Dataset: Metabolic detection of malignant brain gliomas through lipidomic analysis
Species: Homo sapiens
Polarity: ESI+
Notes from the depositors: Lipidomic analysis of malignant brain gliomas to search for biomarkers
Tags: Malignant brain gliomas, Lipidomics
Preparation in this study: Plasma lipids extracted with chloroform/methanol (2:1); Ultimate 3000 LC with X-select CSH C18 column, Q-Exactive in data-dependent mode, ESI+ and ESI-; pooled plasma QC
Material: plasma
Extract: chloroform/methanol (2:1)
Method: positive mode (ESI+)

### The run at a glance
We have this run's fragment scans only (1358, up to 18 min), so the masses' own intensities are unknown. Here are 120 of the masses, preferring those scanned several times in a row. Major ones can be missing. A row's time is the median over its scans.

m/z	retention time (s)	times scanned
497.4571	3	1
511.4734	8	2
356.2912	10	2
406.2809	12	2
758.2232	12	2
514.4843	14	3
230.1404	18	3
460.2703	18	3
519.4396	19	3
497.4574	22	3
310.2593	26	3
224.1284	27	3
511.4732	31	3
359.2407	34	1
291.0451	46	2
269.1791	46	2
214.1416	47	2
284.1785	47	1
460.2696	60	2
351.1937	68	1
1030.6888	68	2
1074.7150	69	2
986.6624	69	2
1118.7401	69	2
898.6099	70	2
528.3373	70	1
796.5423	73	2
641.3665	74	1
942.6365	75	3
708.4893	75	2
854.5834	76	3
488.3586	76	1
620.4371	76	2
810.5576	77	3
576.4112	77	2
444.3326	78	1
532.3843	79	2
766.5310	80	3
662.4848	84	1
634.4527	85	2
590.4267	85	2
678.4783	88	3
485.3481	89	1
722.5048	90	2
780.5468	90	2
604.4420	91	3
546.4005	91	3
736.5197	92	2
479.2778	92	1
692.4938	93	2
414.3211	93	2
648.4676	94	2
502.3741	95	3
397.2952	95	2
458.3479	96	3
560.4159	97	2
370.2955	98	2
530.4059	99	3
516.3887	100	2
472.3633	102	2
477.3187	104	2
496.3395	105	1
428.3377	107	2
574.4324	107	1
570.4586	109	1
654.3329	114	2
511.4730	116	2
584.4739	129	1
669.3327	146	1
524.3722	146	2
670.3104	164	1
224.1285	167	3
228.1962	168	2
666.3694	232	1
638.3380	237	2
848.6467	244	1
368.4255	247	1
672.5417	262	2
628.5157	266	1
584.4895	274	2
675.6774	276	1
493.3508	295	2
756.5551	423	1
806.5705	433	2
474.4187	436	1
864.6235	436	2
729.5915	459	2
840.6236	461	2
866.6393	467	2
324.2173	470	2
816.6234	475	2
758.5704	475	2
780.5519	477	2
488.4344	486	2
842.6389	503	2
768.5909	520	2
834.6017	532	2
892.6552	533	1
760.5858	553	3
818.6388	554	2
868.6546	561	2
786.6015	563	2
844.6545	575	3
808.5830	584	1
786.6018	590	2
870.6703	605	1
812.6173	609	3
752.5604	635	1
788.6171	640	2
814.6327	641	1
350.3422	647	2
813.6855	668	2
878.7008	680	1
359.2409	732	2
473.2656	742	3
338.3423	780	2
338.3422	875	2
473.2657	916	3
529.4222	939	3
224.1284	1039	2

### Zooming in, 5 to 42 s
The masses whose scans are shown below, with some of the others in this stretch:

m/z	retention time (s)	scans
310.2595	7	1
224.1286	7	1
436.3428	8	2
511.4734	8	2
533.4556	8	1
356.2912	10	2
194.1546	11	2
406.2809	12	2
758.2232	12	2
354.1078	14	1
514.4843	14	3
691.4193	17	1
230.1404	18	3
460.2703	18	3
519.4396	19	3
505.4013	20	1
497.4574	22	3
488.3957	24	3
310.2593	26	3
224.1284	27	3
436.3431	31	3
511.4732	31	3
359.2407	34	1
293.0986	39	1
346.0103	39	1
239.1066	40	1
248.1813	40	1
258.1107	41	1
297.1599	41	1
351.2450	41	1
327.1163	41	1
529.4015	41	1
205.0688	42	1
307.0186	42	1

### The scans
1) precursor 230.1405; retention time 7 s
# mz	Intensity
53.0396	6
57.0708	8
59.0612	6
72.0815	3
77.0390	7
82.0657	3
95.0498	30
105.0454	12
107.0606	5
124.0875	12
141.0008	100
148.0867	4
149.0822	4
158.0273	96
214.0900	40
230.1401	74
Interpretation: Tentative composition C12H16N5+. This spectrum alone may not be enough to confirm it. Some main peaks are unassigned, so the spectrum may be mixed.

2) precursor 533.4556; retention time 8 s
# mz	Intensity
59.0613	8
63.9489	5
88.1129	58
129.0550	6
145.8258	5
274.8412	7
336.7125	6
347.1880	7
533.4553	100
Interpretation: Ion formula C32H62NaO4+; adduct and structure open. Another ion of the same compound would help confirm this.

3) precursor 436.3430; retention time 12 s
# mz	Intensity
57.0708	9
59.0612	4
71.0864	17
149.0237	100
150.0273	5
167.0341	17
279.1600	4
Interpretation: C26H46NO4+; most likely C26H42O4 as [M+NH4]+. No structure assigned. Estimated probability 0.93.
Fragment ions:
  167.0341 C8H7O4+
  149.0237 C8H5O3+
  71.0864 C5H11+
  57.0708 C4H9+
Chance of each structure for C26H42O4 [M+NH4]+:
  11% Dinonyl phthalate, CCCCCCCCCOC(=O)c1ccccc1C(=O)OCCCCCCCCC
  5% Octyl decyl phthalate, CCCCCCCCCCOC(=O)c1ccccc1C(=O)OCCCCCCCC
  4% 1-O-heptyl 2-O-undecyl benzene-1,2-dicarboxylate, CCCCCCCCCCCOC(=O)c1ccccc1C(=O)OCCCCCCC
  3% bis(2-ethylheptyl) benzene-1,2-dicarboxylate, CCCCCC(CC)COC(=O)c1ccccc1C(=O)OCC(CC)CCCCC
  77% other

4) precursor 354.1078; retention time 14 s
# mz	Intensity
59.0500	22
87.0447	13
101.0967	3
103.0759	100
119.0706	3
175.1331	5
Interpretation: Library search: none. Formula: undetermined. Small ions: 103.0759 C5H11O2+, 87.0447 C4H7O2+, 59.0500 C3H7O+.

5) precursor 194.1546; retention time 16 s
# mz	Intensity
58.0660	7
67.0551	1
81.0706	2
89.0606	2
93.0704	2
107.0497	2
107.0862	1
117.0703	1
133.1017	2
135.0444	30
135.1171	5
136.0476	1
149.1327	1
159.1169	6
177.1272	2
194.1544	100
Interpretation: C12H20NO+; most likely C12H19NO as [M+H]+. No structure assigned.

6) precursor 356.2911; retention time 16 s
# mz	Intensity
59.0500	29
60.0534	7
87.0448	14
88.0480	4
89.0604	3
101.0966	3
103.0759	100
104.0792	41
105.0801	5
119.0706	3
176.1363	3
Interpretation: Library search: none. Formula: undetermined. Small ions: 103.0759 C5H11O2+, 87.0448 C4H7O2+, 59.0500 C3H7O+.

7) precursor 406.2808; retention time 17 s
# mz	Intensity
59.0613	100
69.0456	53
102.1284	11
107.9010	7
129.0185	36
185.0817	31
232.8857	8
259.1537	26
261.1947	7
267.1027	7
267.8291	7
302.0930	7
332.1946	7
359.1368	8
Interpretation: Tentative composition C20H40NO7+. This spectrum alone may not be enough to confirm it. Some main peaks are unassigned, so the spectrum may be mixed.

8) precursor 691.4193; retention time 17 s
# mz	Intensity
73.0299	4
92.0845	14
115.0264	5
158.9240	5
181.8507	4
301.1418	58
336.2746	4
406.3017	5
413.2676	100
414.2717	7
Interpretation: Tentative composition C40H60NaO8+. A better scan would help confirm this. Estimated probability 0.70.
Fragment ions:
  413.2676 C24H38NaO4+
  301.1418 C16H22NaO4+

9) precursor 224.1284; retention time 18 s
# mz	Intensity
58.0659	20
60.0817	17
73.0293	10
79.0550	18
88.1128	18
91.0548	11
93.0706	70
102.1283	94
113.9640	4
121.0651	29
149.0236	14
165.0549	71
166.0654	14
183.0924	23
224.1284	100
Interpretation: Ion formula C12H18NO3+; adduct and structure open. Estimated probability 1.00.
Fragment ions:
  224.1284 C12H18NO3+ (precursor)
  165.0549 C9H9O3+ (loss of C3H9N)
  121.0651 C8H9O+ (loss of C4H9NO2)
  93.0706 C7H9+ (loss of C5H9NO3)
  91.0548 C7H7+ (loss of C5H11NO3)
  88.1128 C5H14N+ (loss of C7H4O3)
  79.0550 C6H7+ (loss of C6H11NO3)
  73.0293 C3H5O2+ (loss of C9H13NO)
  60.0817 C3H10N+ (loss of C9H8O3)
  58.0659 C3H8N+ (loss of C9H10O3)

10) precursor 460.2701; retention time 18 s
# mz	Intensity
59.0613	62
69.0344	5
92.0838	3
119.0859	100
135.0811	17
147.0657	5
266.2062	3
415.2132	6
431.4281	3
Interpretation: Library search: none. Formula: undetermined. Small ions: 135.0811 C9H11O+, 119.0859 C9H11+, 59.0613 C2H7N2+.

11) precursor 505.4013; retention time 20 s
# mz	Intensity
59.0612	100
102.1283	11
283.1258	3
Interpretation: Tentative composition C30H53N2O4+. Another ion of the same compound would help confirm this. Estimated probability 0.51.
Fragment ions:
  102.1283 C6H16N+
  59.0612 C2H7N2+

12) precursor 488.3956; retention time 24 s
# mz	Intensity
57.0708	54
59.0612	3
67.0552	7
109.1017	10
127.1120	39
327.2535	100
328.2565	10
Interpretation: Tentative composition C27H54NO6+.
Fragment ions:
  327.2535 C19H35O4+ (loss of C8H19NO2)
  127.1120 C8H15O+
  109.1017 C8H13+
  67.0552 C5H7+
  57.0708 C4H9+

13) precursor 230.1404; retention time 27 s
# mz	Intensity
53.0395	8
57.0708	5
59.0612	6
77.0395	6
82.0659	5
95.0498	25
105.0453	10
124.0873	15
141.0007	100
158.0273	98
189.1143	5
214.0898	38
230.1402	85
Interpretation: Tentative composition C12H16N5+. This spectrum alone may not be enough to confirm it. Some main peaks are unassigned, so the spectrum may be mixed.

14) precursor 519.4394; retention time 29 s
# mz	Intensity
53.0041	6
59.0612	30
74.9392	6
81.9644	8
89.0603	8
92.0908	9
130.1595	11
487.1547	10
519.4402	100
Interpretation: Ion formula C31H60NaO4+; adduct and structure open. Another ion of the same compound would help confirm this.

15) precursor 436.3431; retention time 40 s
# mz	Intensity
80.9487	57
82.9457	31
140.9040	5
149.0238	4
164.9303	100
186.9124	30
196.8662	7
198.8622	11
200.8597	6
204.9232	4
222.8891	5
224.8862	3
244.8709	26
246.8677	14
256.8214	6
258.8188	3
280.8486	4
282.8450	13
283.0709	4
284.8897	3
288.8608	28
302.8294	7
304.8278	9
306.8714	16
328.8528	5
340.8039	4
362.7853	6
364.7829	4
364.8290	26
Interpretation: Ion formula C26H46NO4+; adduct and structure open. A better scan would help confirm this. Some main peaks are unassigned, so the spectrum may be mixed.

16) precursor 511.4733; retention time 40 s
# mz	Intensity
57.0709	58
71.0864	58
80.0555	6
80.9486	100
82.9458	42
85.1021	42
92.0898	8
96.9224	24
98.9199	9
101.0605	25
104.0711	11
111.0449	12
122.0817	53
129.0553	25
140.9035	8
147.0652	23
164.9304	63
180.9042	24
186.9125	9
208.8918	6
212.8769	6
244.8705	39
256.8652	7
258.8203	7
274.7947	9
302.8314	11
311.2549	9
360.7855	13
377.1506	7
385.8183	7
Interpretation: Ion formula C32H63O4+; adduct and structure open. A better scan would help confirm this. Some main peaks are unassigned, so the spectrum may be mixed.

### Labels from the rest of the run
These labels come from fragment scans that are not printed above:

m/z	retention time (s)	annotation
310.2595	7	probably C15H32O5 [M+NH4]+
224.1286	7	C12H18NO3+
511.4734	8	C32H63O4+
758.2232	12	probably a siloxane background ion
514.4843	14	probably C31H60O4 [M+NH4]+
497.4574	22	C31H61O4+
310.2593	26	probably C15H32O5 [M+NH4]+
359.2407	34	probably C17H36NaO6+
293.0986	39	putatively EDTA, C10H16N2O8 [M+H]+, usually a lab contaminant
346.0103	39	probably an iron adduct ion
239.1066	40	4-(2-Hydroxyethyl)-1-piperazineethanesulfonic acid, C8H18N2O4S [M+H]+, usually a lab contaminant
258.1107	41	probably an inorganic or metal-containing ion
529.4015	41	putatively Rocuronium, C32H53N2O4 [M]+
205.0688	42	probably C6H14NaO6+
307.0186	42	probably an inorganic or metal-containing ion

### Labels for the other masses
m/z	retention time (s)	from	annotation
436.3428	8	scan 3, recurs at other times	probably C26H42O4 [M+NH4]+ (perhaps background, or a peak's tail)
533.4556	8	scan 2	probably C32H62NaO4+
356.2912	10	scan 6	no label
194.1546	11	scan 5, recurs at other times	probably C12H19NO [M+H]+ (perhaps background, or a peak's tail)
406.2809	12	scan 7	tentatively C20H40NO7+ (the spectrum may be mixed)
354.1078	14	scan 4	no label
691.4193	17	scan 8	tentatively C40H60NaO8+
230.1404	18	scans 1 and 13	tentatively C12H16N5+ (the spectrum may be mixed)
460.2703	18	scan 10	no label
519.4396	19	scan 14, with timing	probably [M+Na]+ of the molecule that gives 514.4843 (C31H60O4)
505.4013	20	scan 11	tentatively C30H53N2O4+
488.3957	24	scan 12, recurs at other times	tentatively C27H54NO6+ (perhaps background, or a peak's tail)
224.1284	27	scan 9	C12H18NO3+
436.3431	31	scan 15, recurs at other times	probably C26H46NO4+ (the spectrum may be mixed) (perhaps background, or a peak's tail)
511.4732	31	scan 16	probably C32H63O4+ (the spectrum may be mixed)
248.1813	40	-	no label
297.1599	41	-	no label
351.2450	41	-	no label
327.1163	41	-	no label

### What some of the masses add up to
- At 14 s, 2 masses probably come from one molecule, C31H60O4: 514.4843 [M+NH4]+ and 519.4396 [M+Na]+.